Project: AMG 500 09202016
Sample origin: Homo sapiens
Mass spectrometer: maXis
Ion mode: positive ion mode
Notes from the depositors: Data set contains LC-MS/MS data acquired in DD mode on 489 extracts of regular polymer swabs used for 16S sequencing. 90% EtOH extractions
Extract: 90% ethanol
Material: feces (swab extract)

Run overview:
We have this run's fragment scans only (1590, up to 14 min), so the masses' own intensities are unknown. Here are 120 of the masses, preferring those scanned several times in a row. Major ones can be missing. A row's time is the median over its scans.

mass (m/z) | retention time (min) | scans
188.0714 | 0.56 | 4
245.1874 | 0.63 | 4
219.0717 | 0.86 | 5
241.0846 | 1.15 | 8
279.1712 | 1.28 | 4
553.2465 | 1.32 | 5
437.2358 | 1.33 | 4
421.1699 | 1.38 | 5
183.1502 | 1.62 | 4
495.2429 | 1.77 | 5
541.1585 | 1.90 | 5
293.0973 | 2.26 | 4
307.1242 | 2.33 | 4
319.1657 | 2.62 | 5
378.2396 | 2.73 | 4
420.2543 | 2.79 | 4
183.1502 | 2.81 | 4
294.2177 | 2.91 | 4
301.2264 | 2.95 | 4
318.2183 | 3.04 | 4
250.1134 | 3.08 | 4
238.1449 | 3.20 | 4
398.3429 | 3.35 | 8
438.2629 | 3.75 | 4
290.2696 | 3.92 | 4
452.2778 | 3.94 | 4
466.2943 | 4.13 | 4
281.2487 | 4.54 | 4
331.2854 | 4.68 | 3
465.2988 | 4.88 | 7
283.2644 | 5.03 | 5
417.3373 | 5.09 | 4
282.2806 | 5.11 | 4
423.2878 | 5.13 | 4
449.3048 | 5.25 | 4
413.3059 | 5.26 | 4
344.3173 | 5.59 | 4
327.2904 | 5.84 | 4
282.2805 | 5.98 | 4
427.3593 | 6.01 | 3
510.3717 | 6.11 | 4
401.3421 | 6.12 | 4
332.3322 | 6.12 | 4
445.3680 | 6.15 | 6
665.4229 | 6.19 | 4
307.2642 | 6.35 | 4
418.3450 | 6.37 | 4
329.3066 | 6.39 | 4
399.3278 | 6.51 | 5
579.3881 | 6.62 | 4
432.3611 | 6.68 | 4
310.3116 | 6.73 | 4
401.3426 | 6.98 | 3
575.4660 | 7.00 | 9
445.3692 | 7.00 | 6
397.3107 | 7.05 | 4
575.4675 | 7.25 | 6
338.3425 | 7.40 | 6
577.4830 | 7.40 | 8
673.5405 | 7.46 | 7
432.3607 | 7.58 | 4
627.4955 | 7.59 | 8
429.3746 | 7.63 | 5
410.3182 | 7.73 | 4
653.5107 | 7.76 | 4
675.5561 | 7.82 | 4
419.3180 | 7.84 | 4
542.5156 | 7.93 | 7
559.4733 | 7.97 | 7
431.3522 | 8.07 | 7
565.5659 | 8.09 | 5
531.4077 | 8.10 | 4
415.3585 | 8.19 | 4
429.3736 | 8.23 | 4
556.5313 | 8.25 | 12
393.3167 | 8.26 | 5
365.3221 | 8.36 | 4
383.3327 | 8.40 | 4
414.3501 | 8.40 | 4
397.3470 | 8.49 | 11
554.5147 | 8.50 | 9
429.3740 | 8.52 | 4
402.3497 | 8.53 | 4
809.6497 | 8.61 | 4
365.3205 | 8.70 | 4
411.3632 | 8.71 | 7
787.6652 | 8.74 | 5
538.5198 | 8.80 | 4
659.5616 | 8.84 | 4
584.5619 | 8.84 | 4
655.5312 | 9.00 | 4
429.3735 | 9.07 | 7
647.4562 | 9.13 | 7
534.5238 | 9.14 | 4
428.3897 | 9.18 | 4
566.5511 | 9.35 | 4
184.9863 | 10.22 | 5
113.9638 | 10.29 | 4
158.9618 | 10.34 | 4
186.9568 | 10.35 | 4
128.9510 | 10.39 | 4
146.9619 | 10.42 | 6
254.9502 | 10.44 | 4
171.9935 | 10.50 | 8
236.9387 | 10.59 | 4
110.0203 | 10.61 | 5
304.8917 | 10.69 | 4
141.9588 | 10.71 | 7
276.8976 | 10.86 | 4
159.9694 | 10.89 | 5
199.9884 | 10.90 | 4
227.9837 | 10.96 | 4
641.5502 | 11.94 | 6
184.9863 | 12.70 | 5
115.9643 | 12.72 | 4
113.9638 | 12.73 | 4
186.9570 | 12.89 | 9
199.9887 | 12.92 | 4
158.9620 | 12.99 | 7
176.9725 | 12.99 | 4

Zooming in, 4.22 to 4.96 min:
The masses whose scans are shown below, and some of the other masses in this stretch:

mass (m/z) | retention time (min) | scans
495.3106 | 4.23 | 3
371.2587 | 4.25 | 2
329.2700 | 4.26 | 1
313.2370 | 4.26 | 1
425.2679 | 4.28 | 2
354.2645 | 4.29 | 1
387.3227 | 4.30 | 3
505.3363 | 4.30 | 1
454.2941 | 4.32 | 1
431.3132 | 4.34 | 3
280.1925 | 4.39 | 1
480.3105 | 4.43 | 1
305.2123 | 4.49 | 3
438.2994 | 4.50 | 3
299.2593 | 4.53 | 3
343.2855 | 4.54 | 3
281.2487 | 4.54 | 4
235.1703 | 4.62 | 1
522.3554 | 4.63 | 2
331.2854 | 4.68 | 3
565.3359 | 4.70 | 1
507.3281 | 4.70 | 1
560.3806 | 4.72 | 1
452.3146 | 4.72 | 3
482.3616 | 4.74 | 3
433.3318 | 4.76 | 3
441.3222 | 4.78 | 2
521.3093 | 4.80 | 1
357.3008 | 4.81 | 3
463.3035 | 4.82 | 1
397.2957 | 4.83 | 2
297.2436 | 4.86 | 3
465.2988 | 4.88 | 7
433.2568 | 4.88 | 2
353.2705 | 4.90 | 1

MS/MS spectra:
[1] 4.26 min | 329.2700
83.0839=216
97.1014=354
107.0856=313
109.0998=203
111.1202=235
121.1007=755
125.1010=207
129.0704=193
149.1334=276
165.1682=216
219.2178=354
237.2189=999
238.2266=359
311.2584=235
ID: Mass differences fit H2O to 311.2584. Low-mass fragments fit 129.0704 C10H9+, 107.0856 C8H11+, 97.1014 C7H13+. No formula scored well. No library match.

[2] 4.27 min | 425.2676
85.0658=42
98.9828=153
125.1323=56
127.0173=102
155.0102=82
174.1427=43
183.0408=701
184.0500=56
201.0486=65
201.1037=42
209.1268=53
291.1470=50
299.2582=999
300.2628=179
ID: Best ion formula, uncertain: C20H42O7P+. This scan alone may not settle the call.
Annotated peaks:
  299.2582 C18H35O3+
  155.0102 C3H8O5P+
  125.1323 C9H17+
  85.0658 C5H9O+
Chance of each structure for C20H41O7P [M+H]+:
  COP(=O)(OC)OCC(O)COC(=O)CCCCCCCCCCCC(C)C 0.10
  CCC(C)CCCCCCCCCCC(=O)OCC(O)COP(=O)(OC)OC 0.09
  none of these 0.81

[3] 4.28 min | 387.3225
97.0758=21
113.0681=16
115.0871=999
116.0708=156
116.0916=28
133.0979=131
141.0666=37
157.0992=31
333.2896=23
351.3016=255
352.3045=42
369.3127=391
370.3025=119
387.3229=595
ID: Tentatively 3-hydroxyhexadecanoyl ornithine, CCCCCCCCCCCCCC(O)CC(=O)NC(CCCN)C(=O)O or a related isomer (C21H42N2O4, [M+H]+).
Annotated peaks:
  387.3229 C21H43N2O4+ precursor
  369.3127 C21H41N2O3+ (H2O lost)
  351.3016 C21H39N2O2+ (2 H2O lost)
  133.0979 C5H13N2O2+
  116.0708 C5H10NO2+
  115.0871 C5H11N2O+

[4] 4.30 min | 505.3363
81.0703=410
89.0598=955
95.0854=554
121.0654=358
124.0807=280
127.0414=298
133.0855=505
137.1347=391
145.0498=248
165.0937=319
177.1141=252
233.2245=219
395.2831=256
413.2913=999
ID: Low-mass fragments fit 95.0854 C7H11+, 89.0598 C4H9O2+, 81.0703 C6H9+. Possible markers: 89.0598 (polyethylene glycol unit). No formula scored well. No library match.

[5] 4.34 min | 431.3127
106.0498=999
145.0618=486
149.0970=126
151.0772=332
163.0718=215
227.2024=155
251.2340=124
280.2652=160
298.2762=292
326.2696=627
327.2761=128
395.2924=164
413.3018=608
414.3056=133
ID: Likely formula C22H42N2O6 ([M+H]+, ion C22H43N2O6+).
Annotated peaks:
  413.3018 C22H41N2O5+ (H2O lost)
  395.2924 C22H39N2O4+ (2 H2O lost)
  326.2696 C19H36NO3+
  298.2762 C18H36NO2+
  280.2652 C18H34NO+
  227.2024 C14H27O2+
  163.0718 C5H11N2O4+
  149.0970 C10H13O+
  145.0618 C5H9N2O3+
  106.0498 C3H8NO3+
Chance of each structure for C22H42N2O6 [M+H]+:
  N-3-hydroxy-13-methyl-hexadecanoyl glycyl-serine, CC(C)CCCCCCCCCCCC(O)CC(=O)NCC(=O)NC(CO)C(=O)O 0.46
  CCCCCCCCCCCCCCC(O)CC(=O)NCC(=O)NC(CO)C(=O)O (in silico) 0.04
  none of these 0.50

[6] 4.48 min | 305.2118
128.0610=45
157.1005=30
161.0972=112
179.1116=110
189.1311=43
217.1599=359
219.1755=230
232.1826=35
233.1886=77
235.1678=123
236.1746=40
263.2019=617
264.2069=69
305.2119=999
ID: Ion formula C19H29O3+; adduct and structure open.
Annotated peaks:
  305.2119 C19H29O3+ precursor
  263.2019 C17H27O2+ (C2H2O lost)
  219.1755 C15H23O+ (C4H6O2 lost)
  217.1599 C15H21O+ (C4H8O2 lost)
  161.0972 C11H13O+

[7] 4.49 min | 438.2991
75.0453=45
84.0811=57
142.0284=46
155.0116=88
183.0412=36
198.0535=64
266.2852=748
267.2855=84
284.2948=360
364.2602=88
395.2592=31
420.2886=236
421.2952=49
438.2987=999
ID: Tentatively the lipid LPE O-16:1 (C21H44NO6P, [M+H]+).
Annotated peaks:
  438.2987 C21H45NO6P+ precursor
  420.2886 C21H43NO5P+ (H2O lost)
  395.2592 C19H40O6P+ (C2H5N lost)
  364.2602 C18H39NO4P+ (C3H6O2 lost)
  284.2948 C18H38NO+
  266.2852 C18H36N+
  198.0535 C5H13NO5P+
  183.0412 C5H12O5P+
  155.0116 C3H8O5P+
  84.0811 C5H10N+
  75.0453 C3H7O2+

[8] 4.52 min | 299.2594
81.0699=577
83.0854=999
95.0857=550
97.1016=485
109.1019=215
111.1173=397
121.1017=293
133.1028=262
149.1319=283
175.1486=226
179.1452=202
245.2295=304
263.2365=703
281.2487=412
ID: Ion formula C18H35O3+; adduct and structure open.
Annotated peaks:
  281.2487 C18H33O2+ (H2O lost)
  263.2365 C18H31O+ (2 H2O lost)
  121.1017 C9H13+
  111.1173 C8H15+
  109.1019 C8H13+
  97.1016 C7H13+
  95.0857 C7H11+
  83.0854 C6H11+
  81.0699 C6H9+

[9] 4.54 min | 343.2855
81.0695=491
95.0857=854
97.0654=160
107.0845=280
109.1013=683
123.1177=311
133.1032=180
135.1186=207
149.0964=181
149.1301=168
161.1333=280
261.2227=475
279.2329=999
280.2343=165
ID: Likely formula C20H38O4 ([M+H]+, ion C20H39O4+). Class: Fatty Acyls.
Annotated peaks:
  279.2329 C18H31O2+
  261.2227 C18H29O+
  161.1333 C12H17+
  149.0964 C10H13O+
  123.1177 C9H15+
  109.1013 C8H13+
  97.0654 C6H9O+
  95.0857 C7H11+
  81.0695 C6H9+

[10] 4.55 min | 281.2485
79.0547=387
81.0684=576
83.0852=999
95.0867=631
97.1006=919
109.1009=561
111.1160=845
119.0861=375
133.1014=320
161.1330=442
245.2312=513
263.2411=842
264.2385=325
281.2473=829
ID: Likely formula C18H32O2 ([M+H]+, ion C18H33O2+).
Annotated peaks:
  281.2473 C18H33O2+ precursor
  133.1014 C10H13+
  119.0861 C9H11+
  109.1009 C8H13+
  97.1006 C7H13+
  95.0867 C7H11+
  83.0852 C6H11+
  79.0547 C6H7+

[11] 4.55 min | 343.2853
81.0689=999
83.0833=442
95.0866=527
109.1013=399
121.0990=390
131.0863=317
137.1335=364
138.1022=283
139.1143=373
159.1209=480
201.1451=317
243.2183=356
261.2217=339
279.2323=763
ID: Ion formula C20H39O4+; adduct and structure open. Some main peaks are unassigned, so the spectrum may be mixed.

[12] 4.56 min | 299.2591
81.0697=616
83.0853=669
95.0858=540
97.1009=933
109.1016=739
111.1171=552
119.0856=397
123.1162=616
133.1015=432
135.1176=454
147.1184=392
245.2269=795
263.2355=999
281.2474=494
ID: Ion formula C18H35O3+; adduct and structure open.
Annotated peaks:
  281.2474 C18H33O2+ (H2O lost)
  245.2269 C18H29+ (3 H2O lost)
  135.1176 C10H15+
  133.1015 C10H13+
  119.0856 C9H11+
  111.1171 C8H15+
  109.1016 C8H13+
  97.1009 C7H13+
  95.0858 C7H11+
  83.0853 C6H11+
  81.0697 C6H9+

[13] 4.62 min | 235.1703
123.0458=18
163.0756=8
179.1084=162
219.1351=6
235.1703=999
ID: 3,5-Ditert-butyl-4-hydroxybenzaldehyde, CC(C)(C)c1cc(C=O)cc(C(C)(C)C)c1O; C15H22O2, [M+H]+. No standard was run.
Annotated peaks:
  235.1703 C15H23O2+ precursor
  179.1084 C11H15O2+ (*c1cc(C=O)cc(C(C)(C)C)c1O)
  163.0756 C10H11O2+ (C5H12 lost)
Chance of each structure for C15H22O2 [M+H]+:
  3,5-Ditert-butyl-4-hydroxybenzaldehyde, CC(C)(C)c1cc(C=O)cc(C(C)(C)C)c1O 0.90
  3,5-Di-tert-butylsalicylaldehyde, CC(C)(C)c1cc(C=O)c(O)c(C(C)(C)C)c1 0.05
  none of these 0.05

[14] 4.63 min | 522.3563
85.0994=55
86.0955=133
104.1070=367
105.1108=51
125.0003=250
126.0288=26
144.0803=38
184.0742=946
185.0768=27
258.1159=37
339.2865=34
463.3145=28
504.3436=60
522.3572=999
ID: Fragments are those of a lysophosphatidylcholine. Mass fits LPC 18:1, C26H52NO7P, as [M+H]+.
Annotated peaks:
  522.3572 C26H53NO7P+ precursor
  504.3436 C26H51NO6P+ (H2O lost)
  184.0742 C5H15NO4P+
  125.0003 C2H6O4P+
  104.1070 C5H14NO+

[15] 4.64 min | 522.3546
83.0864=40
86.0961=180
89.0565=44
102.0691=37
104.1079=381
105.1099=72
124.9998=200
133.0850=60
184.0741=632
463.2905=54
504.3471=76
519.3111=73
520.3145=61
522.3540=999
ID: Lipid: LPC 18:1 (C26H52NO7P, [M+H]+).
Annotated peaks:
  522.3540 C26H53NO7P+ precursor
  504.3471 C26H51NO6P+ (H2O lost)
  184.0741 C5H15NO4P+
  124.9998 C2H6O4P+
  104.1079 C5H14NO+
  86.0961 C5H12N+
  83.0864 C6H11+

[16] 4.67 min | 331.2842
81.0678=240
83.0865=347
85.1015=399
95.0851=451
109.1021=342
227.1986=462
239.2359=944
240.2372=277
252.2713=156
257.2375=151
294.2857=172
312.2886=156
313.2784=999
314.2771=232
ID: Ion formula C19H39O4+; adduct and structure open.

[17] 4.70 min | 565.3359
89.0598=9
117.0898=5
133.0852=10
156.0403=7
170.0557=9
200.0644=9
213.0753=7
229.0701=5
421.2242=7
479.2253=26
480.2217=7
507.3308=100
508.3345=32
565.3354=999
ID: Likely formula C29H50O9 ([M+Na]+, ion C29H50NaO9+).
Annotated peaks:
  565.3354 C29H50NaO9+ precursor
  479.2253 C23H36NaO9+ (C6H14 lost)
  89.0598 C4H9O2+
Chance of each structure for C29H50O9 [M+Na]+:
  CCCCCCC(C)(C)c1ccc(OCCOCCOCCOCCOCCOCCOCC(=O)O)cc1 (in silico) 0.09
  CCC(C)CCC(CC)c1ccc(OCCOCCOCCOCCOCCOCCOCC(=O)O)cc1 0.05
  none of these 0.86

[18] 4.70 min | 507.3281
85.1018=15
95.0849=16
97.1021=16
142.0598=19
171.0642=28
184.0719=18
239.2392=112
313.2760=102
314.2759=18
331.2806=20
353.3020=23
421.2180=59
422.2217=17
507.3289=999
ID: Low-mass fragments fit 97.1021 C7H13+, 85.1018 C6H13+. No formula scored well. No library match.

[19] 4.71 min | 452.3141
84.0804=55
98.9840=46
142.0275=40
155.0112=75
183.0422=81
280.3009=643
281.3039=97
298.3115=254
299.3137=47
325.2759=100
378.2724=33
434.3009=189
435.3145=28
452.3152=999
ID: Tentatively the lipid LPE O-17:1 (C22H46NO6P, [M+H]+).
Annotated peaks:
  452.3152 C22H47NO6P+ precursor
  325.2759 C20H37O3+
  298.3115 C19H40NO+
  280.3009 C19H38N+
  183.0422 C5H12O5P+
  155.0112 C3H8O5P+
  142.0275 C2H9NO4P+
  98.9840 H4O4P+
  84.0804 C5H10N+

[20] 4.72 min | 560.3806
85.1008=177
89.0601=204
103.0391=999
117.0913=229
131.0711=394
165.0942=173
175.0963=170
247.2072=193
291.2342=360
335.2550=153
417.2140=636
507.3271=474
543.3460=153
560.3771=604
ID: Elutes with scan 17, and together they fit one molecule, C29H50O9, as [M+Na]+ there and [M+NH4]+ here. So this ion is probably C29H54NO9+.
Annotated peaks:
  417.2140 C20H33O9+
  291.2342 C19H31O2+
  247.2072 C17H27O+
  175.0963 C8H15O4+
  131.0711 C6H11O3+
  117.0913 C6H13O2+
  103.0391 C4H7O3+
  89.0601 C4H9O2+
  85.1008 C6H13+
Chance of each structure for C29H50O9 [M+NH4]+:
  CCCCCCCCCCCCCCCCOC(=O)C1C=C(O)C=CC1(O)C1OC(CO)C(O)C(O)C1O 0.20
  CCCCCCCCCCCCCCC(C)OC(=O)C1C=C(O)C=CC1(O)C1OC(CO)C(O)C(O)C1O 0.08
  CCCCCCCCCc1ccc(OCCOCCOCCOCCOCCOCCOCC(=O)O)cc1 0.03
  none of these 0.69

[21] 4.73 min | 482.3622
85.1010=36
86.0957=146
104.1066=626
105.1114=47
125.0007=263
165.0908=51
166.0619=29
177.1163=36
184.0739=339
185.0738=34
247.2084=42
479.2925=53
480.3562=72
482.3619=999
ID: C24H52NO6P, [M+H]+: LPC O-16:0 or an isomer (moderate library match).
Annotated peaks:
  482.3619 C24H53NO6P+ precursor
  184.0739 C5H15NO4P+
  125.0007 C2H6O4P+
  104.1066 C5H14NO+
  86.0957 C5H12N+

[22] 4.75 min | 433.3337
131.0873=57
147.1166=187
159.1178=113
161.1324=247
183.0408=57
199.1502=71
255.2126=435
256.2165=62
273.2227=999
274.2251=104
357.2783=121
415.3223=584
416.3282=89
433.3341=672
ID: Ion formula C27H45O4+; adduct and structure open.
Annotated peaks:
  433.3341 C27H45O4+ precursor
  415.3223 C27H43O3+ (H2O lost)
  357.2783 C24H37O2+ (C3H8O2 lost)
  273.2227 C19H29O+
  255.2126 C19H27+
  161.1324 C12H17+
  159.1178 C12H15+
  147.1166 C11H15+

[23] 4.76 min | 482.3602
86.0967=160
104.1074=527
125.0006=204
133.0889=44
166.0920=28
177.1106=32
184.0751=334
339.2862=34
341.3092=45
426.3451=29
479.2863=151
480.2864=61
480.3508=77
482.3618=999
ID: Probably LPC O-16:0, C24H52NO6P, as [M+H]+. This scan alone may not settle the call.
Annotated peaks:
  482.3618 C24H53NO6P+ precursor
  184.0751 C5H15NO4P+
  125.0006 C2H6O4P+
  104.1074 C5H14NO+
  86.0967 C5H12N+

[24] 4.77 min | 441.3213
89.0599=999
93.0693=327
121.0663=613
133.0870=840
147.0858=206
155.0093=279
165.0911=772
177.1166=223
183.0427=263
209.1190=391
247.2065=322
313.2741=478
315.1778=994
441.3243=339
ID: Best ion formula, uncertain: C25H45O6+.
Annotated peaks:
  441.3243 C25H45O6+ precursor
  313.2741 C19H37O3+
  247.2065 C17H27O+
  209.1190 C12H17O3+
  165.0911 C10H13O2+
  93.0693 C7H9+
Chance of each structure for C25H44O6 [M+H]+:
  CCCCCCCCCc1ccc(OCCOCCOCCOCCOCCO)cc1 0.37
  none of these 0.63

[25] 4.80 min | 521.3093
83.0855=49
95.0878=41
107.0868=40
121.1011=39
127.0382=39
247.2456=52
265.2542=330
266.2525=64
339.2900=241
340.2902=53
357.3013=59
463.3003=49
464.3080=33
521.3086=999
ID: Low-mass fragments fit 121.1011 C9H13+, 107.0868 C8H11+, 83.0855 C6H11+. No formula scored well. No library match.

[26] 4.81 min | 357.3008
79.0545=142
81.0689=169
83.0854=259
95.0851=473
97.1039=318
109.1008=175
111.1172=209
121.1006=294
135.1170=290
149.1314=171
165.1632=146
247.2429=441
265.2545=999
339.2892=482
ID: [M+H]+ of C21H40O4. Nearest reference: MG 18:1; the fit is partial. Double-bond position and branching are not determined.
Annotated peaks:
  339.2892 C21H39O3+ (H2O lost)
  265.2545 C18H33O+ (C3H8O3 lost)
  247.2429 C18H31+
  135.1170 C10H15+
  121.1006 C9H13+
  111.1172 C8H15+
  109.1008 C8H13+
  95.0851 C7H11+
  83.0854 C6H11+
  79.0545 C6H7+

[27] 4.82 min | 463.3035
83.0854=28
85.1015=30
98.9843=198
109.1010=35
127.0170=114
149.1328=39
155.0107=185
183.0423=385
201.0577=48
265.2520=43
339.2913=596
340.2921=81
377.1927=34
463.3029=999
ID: Likely formula C25H44O6 ([M+Na]+, ion C25H44NaO6+). This ion alone may not settle the call.
Annotated peaks:
  463.3029 C25H44NaO6+ precursor
  377.1927 C19H30NaO6+ (C6H14 lost)
  339.2913 C21H39O3+
  149.1328 C11H17+
  109.1010 C8H13+
  85.1015 C6H13+
  83.0854 C6H11+

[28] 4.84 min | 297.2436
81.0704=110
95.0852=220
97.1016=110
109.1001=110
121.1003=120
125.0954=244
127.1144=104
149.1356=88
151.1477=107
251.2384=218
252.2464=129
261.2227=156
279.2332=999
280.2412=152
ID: Ion formula C18H33O3+; adduct and structure open.
Annotated peaks:
  279.2332 C18H31O2+ (H2O lost)
  261.2227 C18H29O+ (2 H2O lost)
  251.2384 C17H31O+ (CH2O2 lost)
  151.1477 C11H19+
  97.1016 C7H13+
  95.0852 C7H11+
  81.0704 C6H9+

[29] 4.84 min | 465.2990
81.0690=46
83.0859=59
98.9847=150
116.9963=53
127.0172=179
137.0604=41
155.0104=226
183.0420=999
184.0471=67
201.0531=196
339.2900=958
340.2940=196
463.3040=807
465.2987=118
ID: Likely formula C23H45O7P ([M+H]+, ion C23H46O7P+).
Annotated peaks:
  465.2987 C23H46O7P+ precursor
  339.2900 C21H39O3+
  201.0531 C5H14O6P+
  183.0420 C5H12O5P+
  155.0104 C3H8O5P+
  137.0604 C8H9O2+
  98.9847 H4O4P+
  83.0859 C6H11+
Chance of each structure for C23H45O7P [M+H]+:
  CCCCCCCCC=CCCCCCCCC(=O)OCC(O)COP(=O)(O)OCC 0.43
  CCCCCCCCC=CCCCCCCCC(=O)OCC(O)COP(=O)(OC)OC 0.12
  none of these 0.45

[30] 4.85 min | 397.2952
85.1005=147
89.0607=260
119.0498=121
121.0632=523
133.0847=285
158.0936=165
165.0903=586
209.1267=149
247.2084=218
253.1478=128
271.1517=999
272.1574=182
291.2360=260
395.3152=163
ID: Best ion formula, uncertain: C23H41O5+.

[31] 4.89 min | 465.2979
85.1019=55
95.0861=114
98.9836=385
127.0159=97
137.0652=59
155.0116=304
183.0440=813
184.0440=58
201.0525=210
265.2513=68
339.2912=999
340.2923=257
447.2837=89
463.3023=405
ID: Likely formula C23H45O7P ([M+H]+, ion C23H46O7P+). Class: Glycerophospholipids.
Annotated peaks:
  339.2912 C21H39O3+
  201.0525 C5H14O6P+
  155.0116 C3H8O5P+
  127.0159 C2H8O4P+
  98.9836 H4O4P+
  95.0861 C7H11+
  85.1019 C6H13+

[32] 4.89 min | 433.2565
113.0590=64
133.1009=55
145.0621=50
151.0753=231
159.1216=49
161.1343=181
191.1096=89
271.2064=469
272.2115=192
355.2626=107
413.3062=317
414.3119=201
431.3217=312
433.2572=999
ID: Low-mass fragments fit 133.1009 C10H13+. No formula scored well. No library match.

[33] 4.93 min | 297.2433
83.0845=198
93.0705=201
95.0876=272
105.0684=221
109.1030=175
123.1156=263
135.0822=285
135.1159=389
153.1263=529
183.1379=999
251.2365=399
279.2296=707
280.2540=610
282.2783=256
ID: Ion formula C18H33O3+; adduct and structure open. This scan alone may not settle the call.

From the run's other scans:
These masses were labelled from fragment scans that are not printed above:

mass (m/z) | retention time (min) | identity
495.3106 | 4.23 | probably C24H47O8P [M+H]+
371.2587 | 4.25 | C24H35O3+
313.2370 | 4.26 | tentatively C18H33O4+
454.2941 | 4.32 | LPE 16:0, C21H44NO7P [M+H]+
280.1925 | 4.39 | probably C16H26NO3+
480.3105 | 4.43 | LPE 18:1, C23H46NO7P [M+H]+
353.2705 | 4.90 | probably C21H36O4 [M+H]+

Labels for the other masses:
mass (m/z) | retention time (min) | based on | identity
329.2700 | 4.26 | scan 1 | unknown
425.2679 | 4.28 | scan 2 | tentatively C20H42O7P+
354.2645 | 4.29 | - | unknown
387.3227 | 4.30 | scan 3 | tentatively 3-hydroxyhexadecanoyl ornithine or an isomer, C21H42N2O4 [M+H]+
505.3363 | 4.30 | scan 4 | unknown
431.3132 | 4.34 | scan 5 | probably C22H42N2O6 [M+H]+
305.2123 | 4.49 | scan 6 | C19H29O3+
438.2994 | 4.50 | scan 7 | tentatively LPE O-16:1, C21H44NO6P [M+H]+
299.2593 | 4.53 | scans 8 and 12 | C18H35O3+
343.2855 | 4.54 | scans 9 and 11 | probably C20H38O4 [M+H]+
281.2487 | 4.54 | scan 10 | probably C18H32O2 [M+H]+
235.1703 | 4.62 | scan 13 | 3,5-Ditert-butyl-4-hydroxybenzaldehyde, C15H22O2 [M+H]+, usually a lab contaminant
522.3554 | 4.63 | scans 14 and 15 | LPC 18:1, C26H52NO7P [M+H]+
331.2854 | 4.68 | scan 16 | probably C19H39O4+
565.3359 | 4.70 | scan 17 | probably C29H50O9 [M+Na]+
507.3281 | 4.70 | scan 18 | unknown
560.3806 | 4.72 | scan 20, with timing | probably [M+NH4]+ of the molecule that gives 565.3359 (C29H50O9)
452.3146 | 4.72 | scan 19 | tentatively LPE O-17:1, C22H46NO6P [M+H]+
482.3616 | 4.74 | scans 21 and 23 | likely LPC O-16:0, C24H52NO6P [M+H]+
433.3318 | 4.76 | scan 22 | C27H45O4+
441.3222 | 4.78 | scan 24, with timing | probably [M+H]+ of the molecule that gives 463.3035 (C25H44O6)
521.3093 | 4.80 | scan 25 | unknown
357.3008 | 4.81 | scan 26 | tentatively MG 18:1 or an isomer, C21H40O4 [M+H]+
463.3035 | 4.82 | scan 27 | probably C25H44O6 [M+Na]+
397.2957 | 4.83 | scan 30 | tentatively C23H41O5+
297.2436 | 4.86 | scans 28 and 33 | C18H33O3+
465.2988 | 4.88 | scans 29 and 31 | probably C23H45O7P [M+H]+
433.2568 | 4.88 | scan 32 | unknown

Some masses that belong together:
- At 4.70 min, 2 masses probably come from one molecule, C29H50O9: 565.3359 [M+Na]+ and 560.3806 [M+NH4]+.
- At 4.82 min, 2 masses probably come from one molecule, C25H44O6: 463.3035 [M+Na]+ and 441.3222 [M+H]+.